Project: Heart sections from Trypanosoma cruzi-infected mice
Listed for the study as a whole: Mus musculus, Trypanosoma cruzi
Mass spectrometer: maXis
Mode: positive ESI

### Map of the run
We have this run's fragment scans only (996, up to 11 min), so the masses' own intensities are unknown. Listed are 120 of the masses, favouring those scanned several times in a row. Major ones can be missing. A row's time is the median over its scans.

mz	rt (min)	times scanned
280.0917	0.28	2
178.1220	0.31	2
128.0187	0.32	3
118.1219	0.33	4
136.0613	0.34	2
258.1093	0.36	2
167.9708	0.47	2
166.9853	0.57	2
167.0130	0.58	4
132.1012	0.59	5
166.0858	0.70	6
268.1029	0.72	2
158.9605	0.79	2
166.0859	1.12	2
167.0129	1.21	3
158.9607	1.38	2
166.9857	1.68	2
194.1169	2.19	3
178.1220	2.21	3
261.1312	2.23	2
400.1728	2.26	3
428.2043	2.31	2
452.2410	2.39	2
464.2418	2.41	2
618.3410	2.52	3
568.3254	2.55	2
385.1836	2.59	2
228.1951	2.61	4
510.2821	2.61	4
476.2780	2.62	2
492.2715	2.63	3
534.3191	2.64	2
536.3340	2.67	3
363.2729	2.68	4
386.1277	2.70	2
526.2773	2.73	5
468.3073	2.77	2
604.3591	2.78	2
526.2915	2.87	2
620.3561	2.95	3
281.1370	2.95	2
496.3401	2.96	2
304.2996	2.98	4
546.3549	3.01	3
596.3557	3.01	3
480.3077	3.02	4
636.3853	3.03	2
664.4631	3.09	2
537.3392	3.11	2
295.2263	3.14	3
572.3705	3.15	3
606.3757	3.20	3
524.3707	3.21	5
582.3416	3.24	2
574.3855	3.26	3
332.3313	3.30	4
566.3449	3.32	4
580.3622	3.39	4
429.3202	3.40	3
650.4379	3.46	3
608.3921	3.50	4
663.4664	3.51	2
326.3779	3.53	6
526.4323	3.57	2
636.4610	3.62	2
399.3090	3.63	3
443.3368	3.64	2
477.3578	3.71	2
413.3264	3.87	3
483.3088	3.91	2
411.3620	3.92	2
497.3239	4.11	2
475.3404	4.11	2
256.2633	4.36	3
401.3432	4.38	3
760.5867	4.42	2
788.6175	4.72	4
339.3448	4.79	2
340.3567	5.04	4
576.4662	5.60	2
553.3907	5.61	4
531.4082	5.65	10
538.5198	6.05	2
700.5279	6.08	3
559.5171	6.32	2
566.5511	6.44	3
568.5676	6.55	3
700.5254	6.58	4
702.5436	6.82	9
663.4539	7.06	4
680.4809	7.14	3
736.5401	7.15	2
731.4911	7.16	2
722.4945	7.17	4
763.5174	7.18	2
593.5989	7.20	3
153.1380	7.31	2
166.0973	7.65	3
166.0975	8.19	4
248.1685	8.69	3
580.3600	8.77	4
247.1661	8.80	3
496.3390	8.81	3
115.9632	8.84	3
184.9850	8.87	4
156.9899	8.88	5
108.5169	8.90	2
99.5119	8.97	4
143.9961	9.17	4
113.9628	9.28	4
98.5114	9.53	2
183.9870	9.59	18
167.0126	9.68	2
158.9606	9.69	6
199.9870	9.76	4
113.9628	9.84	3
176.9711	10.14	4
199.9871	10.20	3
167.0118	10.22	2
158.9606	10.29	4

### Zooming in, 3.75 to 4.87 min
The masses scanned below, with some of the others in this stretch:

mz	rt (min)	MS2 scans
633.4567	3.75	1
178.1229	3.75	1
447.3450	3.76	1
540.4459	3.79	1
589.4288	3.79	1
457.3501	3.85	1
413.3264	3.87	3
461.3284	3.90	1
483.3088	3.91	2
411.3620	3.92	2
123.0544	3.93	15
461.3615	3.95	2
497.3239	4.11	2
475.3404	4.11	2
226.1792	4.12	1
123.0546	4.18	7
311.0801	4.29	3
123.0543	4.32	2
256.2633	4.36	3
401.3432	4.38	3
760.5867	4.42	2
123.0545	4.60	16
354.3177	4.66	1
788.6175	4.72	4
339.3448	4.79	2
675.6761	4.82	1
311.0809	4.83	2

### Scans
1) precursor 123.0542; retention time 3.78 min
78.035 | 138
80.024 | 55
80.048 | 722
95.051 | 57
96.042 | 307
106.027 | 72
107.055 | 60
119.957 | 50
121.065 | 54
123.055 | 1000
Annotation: Likely Nicotinamide, NC(=O)c1cccnc1 (C6H6N2O, [M+H]+).
Ranked candidates for C6H6N2O [M+H]+:
- Nicotinamide, NC(=O)c1cccnc1 88%
- other 12%
Peak assignments:
- 123.055 = C6H7N2O+ (precursor)
- 106.027 = C6H4NO+
- 96.042 = C5H6NO+
- 80.048 = C5H6N+

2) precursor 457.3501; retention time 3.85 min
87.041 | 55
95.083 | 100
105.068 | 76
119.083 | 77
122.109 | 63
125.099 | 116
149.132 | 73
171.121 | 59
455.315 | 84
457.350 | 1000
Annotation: Small ions: 149.132 C11H17+. No formula scored well. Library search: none.

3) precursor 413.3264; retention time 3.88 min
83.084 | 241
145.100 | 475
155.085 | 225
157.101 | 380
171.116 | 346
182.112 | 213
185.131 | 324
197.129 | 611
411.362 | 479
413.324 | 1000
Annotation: Small ions: 157.101 C12H13+, 155.085 C12H11+, 145.100 C11H13+, 83.084 C6H11+. No formula scored well. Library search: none.

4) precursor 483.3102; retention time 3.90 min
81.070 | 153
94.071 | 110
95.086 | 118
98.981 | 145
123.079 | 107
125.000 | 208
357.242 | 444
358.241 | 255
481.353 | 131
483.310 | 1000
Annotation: Small ions: 95.086 C7H11+, 81.070 C6H9+. No formula scored well. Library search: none.

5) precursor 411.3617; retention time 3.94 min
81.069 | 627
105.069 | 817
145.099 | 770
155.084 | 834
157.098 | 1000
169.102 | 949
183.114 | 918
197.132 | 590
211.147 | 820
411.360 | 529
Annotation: Best ion formula, uncertain: C29H47O+. Likely class: Steroids and steroid derivatives.
Ranked candidates for C29H46O [M+H]+:
- 4,4-Dimethylcholesta-8,14,24-trienol, CC(C)=CCCC(C)C1CC=C2C3=C(CCC21C)C1(C)CCC(O)C(C)(C)C1CC3 10%
- 4alpha-methyl-5alpha-ergosta-8,14,24(28)-trien-3beta-ol, C=C(CCC(C)C1CC=C2C3=C(CCC21C)C1(C)CCC(O)C(C)C1CC3)C(C)C 7%
- other 83%
Peak assignments:
- 411.360 = C29H47O+ (precursor)
- 211.147 = C16H19+
- 197.132 = C15H17+
- 183.114 = C14H15+
- 155.084 = C12H11+
- 145.099 = C11H13+
- 105.069 = C8H9+
- 81.069 = C6H9+

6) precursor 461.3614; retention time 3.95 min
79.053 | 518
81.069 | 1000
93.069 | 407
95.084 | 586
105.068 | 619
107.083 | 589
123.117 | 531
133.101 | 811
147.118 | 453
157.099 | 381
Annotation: Level 4: C29H49O4+.
Peak assignments:
- 157.099 = C12H13+
- 133.101 = C10H13+
- 123.117 = C9H15+
- 107.083 = C8H11+
- 105.068 = C8H9+
- 95.084 = C7H11+
- 93.069 = C7H9+
- 81.069 = C6H9+
- 79.053 = C6H7+

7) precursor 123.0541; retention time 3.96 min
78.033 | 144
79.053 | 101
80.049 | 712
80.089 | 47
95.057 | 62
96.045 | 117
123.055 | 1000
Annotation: Likely Nicotinamide, NC(=O)c1cccnc1 (C6H6N2O, [M+H]+). Likely class: Pyridines and derivatives.
Ranked candidates for C6H6N2O [M+H]+:
- Nicotinamide, NC(=O)c1cccnc1 88%
- other 12%
Peak assignments:
- 123.055 = C6H7N2O+ (precursor)
- 80.049 = C5H6N+
- 78.033 = C5H4N+

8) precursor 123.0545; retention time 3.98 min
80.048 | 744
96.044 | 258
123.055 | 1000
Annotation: [M+H]+ of C6H6N2O; a weak lead is Nicotinamide, NC(=O)c1cccnc1 or something close to it. Likely class: Pyridines and derivatives.
Ranked candidates for C6H6N2O [M+H]+:
- Nicotinamide, NC(=O)c1cccnc1 40%
- Isonicotinamide, NC(=O)c1ccncc1 5%
- other 55%
Peak assignments:
- 123.055 = C6H7N2O+ (precursor)
- 96.044 = C5H6NO+
- 80.048 = C5H6N+

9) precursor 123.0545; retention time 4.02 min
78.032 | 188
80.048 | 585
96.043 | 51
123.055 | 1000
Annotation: Likely Nicotinamide, NC(=O)c1cccnc1 (C6H6N2O, [M+H]+). Likely class: Pyridines and derivatives.
Ranked candidates for C6H6N2O [M+H]+:
- Nicotinamide, NC(=O)c1cccnc1 90%
- other 10%
Peak assignments:
- 123.055 = C6H7N2O+ (precursor)
- 96.043 = C5H6NO+
- 80.048 = C5H6N+
- 78.032 = C5H4N+

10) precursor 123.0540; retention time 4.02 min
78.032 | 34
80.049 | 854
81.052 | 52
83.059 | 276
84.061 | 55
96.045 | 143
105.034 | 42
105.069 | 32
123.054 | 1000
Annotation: Likely Nicotinamide, NC(=O)c1cccnc1 (C6H6N2O, [M+H]+).
Ranked candidates for C6H6N2O [M+H]+:
- Nicotinamide, NC(=O)c1cccnc1 89%
- Isonicotinamide, NC(=O)c1ccncc1 6%
- other 5%
Peak assignments:
- 123.054 = C6H7N2O+ (precursor)
- 96.045 = C5H6NO+
- 80.049 = C5H6N+

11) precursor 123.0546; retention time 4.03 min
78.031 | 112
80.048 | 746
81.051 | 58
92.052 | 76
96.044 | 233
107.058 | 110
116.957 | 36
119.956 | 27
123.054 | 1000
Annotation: Likely Nicotinamide, NC(=O)c1cccnc1 (C6H6N2O, [M+H]+). Likely class: Pyridines and derivatives. This scan alone may not settle the call.
Ranked candidates for C6H6N2O [M+H]+:
- Nicotinamide, NC(=O)c1cccnc1 83%
- Isonicotinamide, NC(=O)c1ccncc1 5%
- other 12%
Peak assignments:
- 123.054 = C6H7N2O+ (precursor)
- 96.044 = C5H6NO+
- 80.048 = C5H6N+

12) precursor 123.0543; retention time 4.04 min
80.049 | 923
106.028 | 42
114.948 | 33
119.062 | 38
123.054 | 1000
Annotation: [M+H]+ of C6H6N2O; a weak lead is Nicotinamide, NC(=O)c1cccnc1 or something close to it.
Ranked candidates for C6H6N2O [M+H]+:
- Nicotinamide, NC(=O)c1cccnc1 48%
- other 52%
Peak assignments:
- 123.054 = C6H7N2O+ (precursor)
- 106.028 = C6H4NO+
- 80.049 = C5H6N+

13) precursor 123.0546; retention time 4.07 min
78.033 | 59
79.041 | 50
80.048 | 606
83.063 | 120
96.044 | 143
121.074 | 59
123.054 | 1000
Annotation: Likely Nicotinamide, NC(=O)c1cccnc1 (C6H6N2O, [M+H]+). Likely class: Pyridines and derivatives.
Ranked candidates for C6H6N2O [M+H]+:
- Nicotinamide, NC(=O)c1cccnc1 88%
- other 12%
Peak assignments:
- 123.054 = C6H7N2O+ (precursor)
- 96.044 = C5H6NO+
- 80.048 = C5H6N+
- 78.033 = C5H4N+

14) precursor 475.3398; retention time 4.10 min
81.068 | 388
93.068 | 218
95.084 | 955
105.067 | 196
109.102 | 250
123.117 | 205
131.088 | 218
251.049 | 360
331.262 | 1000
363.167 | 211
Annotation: Small ions: 123.117 C9H15+, 109.102 C8H13+. No formula scored well. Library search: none.

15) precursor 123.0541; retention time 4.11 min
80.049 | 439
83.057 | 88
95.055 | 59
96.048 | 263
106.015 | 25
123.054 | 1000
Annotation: Likely Nicotinamide, NC(=O)c1cccnc1 (C6H6N2O, [M+H]+). Likely class: Pyridines and derivatives. This scan alone may not settle the call.
Ranked candidates for C6H6N2O [M+H]+:
- Nicotinamide, NC(=O)c1cccnc1 77%
- Isonicotinamide, NC(=O)c1ccncc1 5%
- other 18%
Peak assignments:
- 123.054 = C6H7N2O+ (precursor)
- 80.049 = C5H6N+

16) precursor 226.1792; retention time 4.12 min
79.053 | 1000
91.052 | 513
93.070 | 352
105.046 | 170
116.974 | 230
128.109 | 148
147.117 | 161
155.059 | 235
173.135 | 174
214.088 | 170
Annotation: The ion is C13H24NO2+. This scan alone may not settle the call.
Peak assignments:
- 147.117 = C11H15+
- 93.070 = C7H9+
- 91.052 = C7H7+
- 79.053 = C6H7+

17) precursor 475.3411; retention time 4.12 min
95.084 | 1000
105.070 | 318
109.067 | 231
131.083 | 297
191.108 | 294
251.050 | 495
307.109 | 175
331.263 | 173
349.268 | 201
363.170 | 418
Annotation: Best ion formula, uncertain: C29H47O5+.
Peak assignments:
- 349.268 = C22H37O3+
- 331.263 = C22H35O2+
- 131.083 = C10H11+
- 105.070 = C8H9+
- 95.084 = C7H11+

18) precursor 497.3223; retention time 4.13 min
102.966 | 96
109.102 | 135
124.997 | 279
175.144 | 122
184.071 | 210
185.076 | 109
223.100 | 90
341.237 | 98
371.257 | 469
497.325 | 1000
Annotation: No formula scored well. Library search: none.

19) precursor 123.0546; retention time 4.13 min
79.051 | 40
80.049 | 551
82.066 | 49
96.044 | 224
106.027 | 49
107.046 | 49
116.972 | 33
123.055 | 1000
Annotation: Likely Nicotinamide, NC(=O)c1cccnc1 (C6H6N2O, [M+H]+). Likely class: Pyridines and derivatives.
Ranked candidates for C6H6N2O [M+H]+:
- Nicotinamide, NC(=O)c1cccnc1 86%
- other 14%
Peak assignments:
- 123.055 = C6H7N2O+ (precursor)
- 106.027 = C6H4NO+
- 96.044 = C5H6NO+
- 80.049 = C5H6N+

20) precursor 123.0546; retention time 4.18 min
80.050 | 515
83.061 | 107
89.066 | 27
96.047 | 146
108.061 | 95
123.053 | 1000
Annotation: Best ion formula, uncertain: C6H7N2O+.
Ranked candidates for C6H6N2O [M+H]+:
- Nicotinamide, NC(=O)c1cccnc1 17%
- other 83%
Peak assignments:
- 123.053 = C6H7N2O+ (precursor)
- 80.050 = C5H6N+

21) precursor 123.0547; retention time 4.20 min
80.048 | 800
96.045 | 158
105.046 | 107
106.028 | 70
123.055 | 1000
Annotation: Likely Nicotinamide, NC(=O)c1cccnc1 (C6H6N2O, [M+H]+). Likely class: Pyridines and derivatives.
Ranked candidates for C6H6N2O [M+H]+:
- Nicotinamide, NC(=O)c1cccnc1 88%
- other 12%
Peak assignments:
- 123.055 = C6H7N2O+ (precursor)
- 106.028 = C6H4NO+
- 80.048 = C5H6N+

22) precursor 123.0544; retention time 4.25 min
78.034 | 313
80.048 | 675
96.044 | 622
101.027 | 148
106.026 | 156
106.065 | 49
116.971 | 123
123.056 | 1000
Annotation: Likely Nicotinamide, NC(=O)c1cccnc1 (C6H6N2O, [M+H]+).
Ranked candidates for C6H6N2O [M+H]+:
- Nicotinamide, NC(=O)c1cccnc1 88%
- other 12%
Peak assignments:
- 123.056 = C6H7N2O+ (precursor)
- 96.044 = C5H6NO+
- 80.048 = C5H6N+
- 78.034 = C5H4N+

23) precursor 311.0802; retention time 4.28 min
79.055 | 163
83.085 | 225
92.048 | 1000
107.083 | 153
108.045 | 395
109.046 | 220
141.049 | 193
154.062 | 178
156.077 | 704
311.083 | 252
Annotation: Likely Sulfadimethoxine, COc1cc(NS(=O)(=O)c2ccc(N)cc2)nc(OC)n1 (C12H14N4O4S, [M+H]+).
Ranked candidates for C12H14N4O4S [M+H]+:
- Sulfadimethoxine, COc1cc(NS(=O)(=O)c2ccc(N)cc2)nc(OC)n1 76%
- Sulfadoxine, COc1ncnc(NS(=O)(=O)c2ccc(N)cc2)c1OC 11%
- sulphamoprine, COc1cc(OC)nc(NS(=O)(=O)c2ccc(N)cc2)n1 4%
- other 9%
Peak assignments:
- 108.045 = C6H6NO+
- 107.083 = C8H11+
- 92.048 = C6H6N+ (piece *c1ccc(N)cc1)
- 83.085 = C6H11+

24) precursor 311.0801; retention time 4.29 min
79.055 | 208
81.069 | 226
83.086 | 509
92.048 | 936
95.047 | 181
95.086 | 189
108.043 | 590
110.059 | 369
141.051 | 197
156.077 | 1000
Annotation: Likely Sulfadimethoxine, COc1cc(NS(=O)(=O)c2ccc(N)cc2)nc(OC)n1 (C12H14N4O4S, [M+H]+). Likely class: Benzene and substituted derivatives.
Ranked candidates for C12H14N4O4S [M+H]+:
- Sulfadimethoxine, COc1cc(NS(=O)(=O)c2ccc(N)cc2)nc(OC)n1 77%
- sulphamoprine, COc1cc(OC)nc(NS(=O)(=O)c2ccc(N)cc2)n1 10%
- Sulfadoxine, COc1ncnc(NS(=O)(=O)c2ccc(N)cc2)c1OC 4%
- other 9%
Peak assignments:
- 110.059 = C6H8NO+
- 108.043 = C6H6NO+
- 95.086 = C7H11+
- 92.048 = C6H6N+ (piece *c1ccc(N)cc1)
- 83.086 = C6H11+
- 81.069 = C6H9+
- 79.055 = C6H7+

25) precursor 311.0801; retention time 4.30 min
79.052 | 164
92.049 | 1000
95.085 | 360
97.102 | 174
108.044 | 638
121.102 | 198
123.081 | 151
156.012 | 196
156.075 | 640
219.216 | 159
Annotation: Tentatively Sulfadimethoxine, COc1cc(NS(=O)(=O)c2ccc(N)cc2)nc(OC)n1 (C12H14N4O4S, [M+H]+). Likely class: Benzene and substituted derivatives.
Ranked candidates for C12H14N4O4S [M+H]+:
- Sulfadimethoxine, COc1cc(NS(=O)(=O)c2ccc(N)cc2)nc(OC)n1 58%
- Sulfadoxine, COc1ncnc(NS(=O)(=O)c2ccc(N)cc2)c1OC 10%
- sulphamoprine, COc1cc(OC)nc(NS(=O)(=O)c2ccc(N)cc2)n1 4%
- other 28%
Peak assignments:
- 156.075 = C6H10N3O2+
- 123.081 = C8H11O+
- 121.102 = C9H13+
- 108.044 = C6H6NO+
- 95.085 = C7H11+
- 92.049 = C6H6N+
- 79.052 = C6H7+

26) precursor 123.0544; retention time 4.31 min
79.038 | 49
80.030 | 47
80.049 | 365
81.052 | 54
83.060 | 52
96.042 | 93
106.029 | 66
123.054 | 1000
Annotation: Likely Nicotinamide, NC(=O)c1cccnc1 (C6H6N2O, [M+H]+). Likely class: Pyridines and derivatives.
Ranked candidates for C6H6N2O [M+H]+:
- Nicotinamide, NC(=O)c1cccnc1 87%
- Isonicotinamide, NC(=O)c1ccncc1 6%
- other 7%
Peak assignments:
- 123.054 = C6H7N2O+ (precursor)
- 106.029 = C6H4NO+
- 80.049 = C5H6N+

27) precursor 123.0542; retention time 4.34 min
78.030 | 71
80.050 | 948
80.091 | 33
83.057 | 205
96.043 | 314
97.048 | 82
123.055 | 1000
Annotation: Likely Nicotinamide, NC(=O)c1cccnc1 (C6H6N2O, [M+H]+). Likely class: Pyridines and derivatives.
Ranked candidates for C6H6N2O [M+H]+:
- Nicotinamide, NC(=O)c1cccnc1 88%
- other 12%
Peak assignments:
- 123.055 = C6H7N2O+ (precursor)
- 96.043 = C5H6NO+
- 80.050 = C5H6N+

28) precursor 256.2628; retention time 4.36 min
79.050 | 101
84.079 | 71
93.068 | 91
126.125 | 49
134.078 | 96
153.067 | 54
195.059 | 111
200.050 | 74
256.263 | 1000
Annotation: Best ion formula, uncertain: C16H34NO+. This scan alone may not settle the call.

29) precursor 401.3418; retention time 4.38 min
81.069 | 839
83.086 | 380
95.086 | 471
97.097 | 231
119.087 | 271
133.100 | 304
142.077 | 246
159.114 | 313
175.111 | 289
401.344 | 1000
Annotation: Small ions: 95.086 C7H11+, 83.086 C6H11+. No formula scored well. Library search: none.

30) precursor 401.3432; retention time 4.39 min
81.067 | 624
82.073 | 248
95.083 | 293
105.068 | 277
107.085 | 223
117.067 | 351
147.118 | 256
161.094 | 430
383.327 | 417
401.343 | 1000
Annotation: Neutral losses: H2O to 383.327. Small ions: 107.085 C8H11+. No formula scored well. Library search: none.

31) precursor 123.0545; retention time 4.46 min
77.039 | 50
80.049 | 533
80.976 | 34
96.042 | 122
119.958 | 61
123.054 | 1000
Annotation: C6H7N2O+; most likely C6H6N2O as [M+H]+. No structure assigned.
Peak assignments:
- 123.054 = C6H7N2O+ (precursor)
- 80.049 = C5H6N+

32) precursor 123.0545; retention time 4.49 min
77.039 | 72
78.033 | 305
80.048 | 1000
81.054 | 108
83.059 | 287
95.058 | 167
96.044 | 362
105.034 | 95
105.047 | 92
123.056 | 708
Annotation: Neutral losses: HCN to 96.044, CO to 95.058, HNCO to 80.048, CH3NO to 78.033. Ranked ion formulas (unconfirmed): C6H7N2O+, score 0.87. Top candidate: [M+H]+ of C6H6N2O. If C6H7N2O+: fragments: 96.044 C5H6NO+, 95.058 C5H7N2+, 80.048 C5H6N+, 78.033 C5H4N+. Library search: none.

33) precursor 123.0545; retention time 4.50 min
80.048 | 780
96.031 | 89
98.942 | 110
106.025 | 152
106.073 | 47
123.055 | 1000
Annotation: Tentatively Nicotinamide, NC(=O)c1cccnc1 (C6H6N2O, [M+H]+). Likely class: Pyridines and derivatives.
Ranked candidates for C6H6N2O [M+H]+:
- Nicotinamide, NC(=O)c1cccnc1 64%
- Isonicotinamide, NC(=O)c1ccncc1 6%
- other 30%
Peak assignments:
- 123.055 = C6H7N2O+ (precursor)
- 80.048 = C5H6N+

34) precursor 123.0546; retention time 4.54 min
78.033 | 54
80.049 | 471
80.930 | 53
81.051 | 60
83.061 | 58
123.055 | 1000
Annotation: Likely Nicotinamide, NC(=O)c1cccnc1 or a close isomer (C6H6N2O, [M+H]+). Likely class: Pyridines and derivatives.
Ranked candidates for C6H6N2O [M+H]+:
- Nicotinamide, NC(=O)c1cccnc1 47%
- other 53%
Peak assignments:
- 123.055 = C6H7N2O+ (precursor)
- 80.049 = C5H6N+
- 78.033 = C5H4N+

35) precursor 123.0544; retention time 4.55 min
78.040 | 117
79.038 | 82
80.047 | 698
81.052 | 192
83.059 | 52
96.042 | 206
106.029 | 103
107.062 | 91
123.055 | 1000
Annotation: The ion is C6H7N2O+. This scan alone may not settle the call.

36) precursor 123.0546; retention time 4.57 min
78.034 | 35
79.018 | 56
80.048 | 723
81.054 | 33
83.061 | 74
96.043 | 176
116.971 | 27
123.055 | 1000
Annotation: Likely Nicotinamide, NC(=O)c1cccnc1 (C6H6N2O, [M+H]+). Likely class: Pyridines and derivatives.
Ranked candidates for C6H6N2O [M+H]+:
- Nicotinamide, NC(=O)c1cccnc1 88%
- other 12%
Peak assignments:
- 123.055 = C6H7N2O+ (precursor)
- 96.043 = C5H6NO+
- 80.048 = C5H6N+
- 79.018 = C5H3O+
- 78.034 = C5H4N+

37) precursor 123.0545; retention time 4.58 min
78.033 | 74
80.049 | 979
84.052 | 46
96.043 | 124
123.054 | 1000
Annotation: Likely Nicotinamide, NC(=O)c1cccnc1 (C6H6N2O, [M+H]+). Likely class: Pyridines and derivatives.
Ranked candidates for C6H6N2O [M+H]+:
- Nicotinamide, NC(=O)c1cccnc1 89%
- other 11%
Peak assignments:
- 123.054 = C6H7N2O+ (precursor)
- 96.043 = C5H6NO+
- 80.049 = C5H6N+
- 78.033 = C5H4N+

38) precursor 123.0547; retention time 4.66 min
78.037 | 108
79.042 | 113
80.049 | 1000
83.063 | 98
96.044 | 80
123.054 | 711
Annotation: Tentatively Nicotinamide, NC(=O)c1cccnc1 (C6H6N2O, [M+H]+). Likely class: Pyridines and derivatives.
Ranked candidates for C6H6N2O [M+H]+:
- Nicotinamide, NC(=O)c1cccnc1 63%
- other 37%
Peak assignments:
- 123.054 = C6H7N2O+ (precursor)
- 96.044 = C5H6NO+
- 80.049 = C5H6N+

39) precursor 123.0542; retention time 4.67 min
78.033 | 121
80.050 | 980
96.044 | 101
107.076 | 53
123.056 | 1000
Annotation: Likely Nicotinamide, NC(=O)c1cccnc1 (C6H6N2O, [M+H]+). Likely class: Pyridines and derivatives.
Ranked candidates for C6H6N2O [M+H]+:
- Nicotinamide, NC(=O)c1cccnc1 89%
- other 11%
Peak assignments:
- 123.056 = C6H7N2O+ (precursor)
- 96.044 = C5H6NO+
- 80.050 = C5H6N+
- 78.033 = C5H4N+

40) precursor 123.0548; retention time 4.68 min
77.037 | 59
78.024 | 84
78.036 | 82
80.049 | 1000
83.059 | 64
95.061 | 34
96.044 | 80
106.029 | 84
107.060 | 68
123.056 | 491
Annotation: Likely Nicotinamide, NC(=O)c1cccnc1 (C6H6N2O, [M+H]+).
Ranked candidates for C6H6N2O [M+H]+:
- Nicotinamide, NC(=O)c1cccnc1 87%
- other 13%
Peak assignments:
- 106.029 = C6H4NO+
- 96.044 = C5H6NO+
- 80.049 = C5H6N+

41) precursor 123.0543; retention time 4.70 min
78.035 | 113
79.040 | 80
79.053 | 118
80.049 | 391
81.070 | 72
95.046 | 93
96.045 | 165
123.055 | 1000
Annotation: Likely Nicotinamide, NC(=O)c1cccnc1 (C6H6N2O, [M+H]+).
Ranked candidates for C6H6N2O [M+H]+:
- Nicotinamide, NC(=O)c1cccnc1 86%
- other 14%
Peak assignments:
- 123.055 = C6H7N2O+ (precursor)
- 96.045 = C5H6NO+
- 80.049 = C5H6N+
- 78.035 = C5H4N+

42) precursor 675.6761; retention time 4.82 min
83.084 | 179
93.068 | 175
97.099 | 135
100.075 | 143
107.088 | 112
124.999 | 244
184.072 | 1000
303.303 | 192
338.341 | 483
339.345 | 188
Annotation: Small ions: 97.099 C7H13+, 83.084 C6H11+. No formula scored well. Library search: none.

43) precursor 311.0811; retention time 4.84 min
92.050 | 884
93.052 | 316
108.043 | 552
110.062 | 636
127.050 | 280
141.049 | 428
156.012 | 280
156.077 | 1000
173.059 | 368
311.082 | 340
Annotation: Tentatively Sulfadimethoxine, COc1cc(NS(=O)(=O)c2ccc(N)cc2)nc(OC)n1 (C12H14N4O4S, [M+H]+). Likely class: Benzene and substituted derivatives.
Ranked candidates for C12H14N4O4S [M+H]+:
- Sulfadimethoxine, COc1cc(NS(=O)(=O)c2ccc(N)cc2)nc(OC)n1 58%
- Sulfadoxine, COc1ncnc(NS(=O)(=O)c2ccc(N)cc2)c1OC 9%
- sulphamoprine, COc1cc(OC)nc(NS(=O)(=O)c2ccc(N)cc2)n1 5%
- other 28%
Peak assignments:
- 311.082 = C12H15N4O4S+ (precursor)
- 127.050 = C5H7N2O2+
- 108.043 = C6H6NO+
- 92.050 = C6H6N+

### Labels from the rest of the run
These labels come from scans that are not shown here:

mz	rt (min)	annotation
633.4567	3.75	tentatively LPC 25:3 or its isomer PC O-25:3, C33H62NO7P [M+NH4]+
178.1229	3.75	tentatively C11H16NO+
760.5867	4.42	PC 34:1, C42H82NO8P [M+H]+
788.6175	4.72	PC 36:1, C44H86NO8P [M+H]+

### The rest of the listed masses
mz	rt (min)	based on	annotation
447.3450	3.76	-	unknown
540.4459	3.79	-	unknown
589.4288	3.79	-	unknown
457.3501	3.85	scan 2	unknown
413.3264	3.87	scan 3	unknown
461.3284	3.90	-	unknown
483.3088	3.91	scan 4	unknown
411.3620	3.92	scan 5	tentatively C29H47O+
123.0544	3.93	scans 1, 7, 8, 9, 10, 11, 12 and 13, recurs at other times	likely Nicotinamide, C6H6N2O [M+H]+ (perhaps background, or a peak's tail)
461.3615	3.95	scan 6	C29H49O4+
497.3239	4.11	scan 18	unknown
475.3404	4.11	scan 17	tentatively C29H47O5+
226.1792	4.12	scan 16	probably C13H24NO2+
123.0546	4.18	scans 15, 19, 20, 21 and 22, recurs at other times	likely Nicotinamide, C6H6N2O [M+H]+ (perhaps background, or a peak's tail)
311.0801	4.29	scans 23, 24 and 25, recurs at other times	likely Sulfadimethoxine, C12H14N4O4S [M+H]+, often an added standard (perhaps background, or a peak's tail)
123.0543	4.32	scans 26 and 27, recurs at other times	likely Nicotinamide, C6H6N2O [M+H]+ (perhaps background, or a peak's tail)
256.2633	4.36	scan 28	tentatively C16H34NO+
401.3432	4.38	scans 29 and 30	unknown
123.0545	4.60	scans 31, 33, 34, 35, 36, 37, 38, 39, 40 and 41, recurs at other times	likely Nicotinamide or an isomer, C6H6N2O [M+H]+ (perhaps background, or a peak's tail)
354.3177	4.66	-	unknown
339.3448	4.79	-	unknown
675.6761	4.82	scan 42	unknown
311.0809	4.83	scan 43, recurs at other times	tentatively Sulfadimethoxine, C12H14N4O4S [M+H]+, often an added standard (perhaps background, or a peak's tail)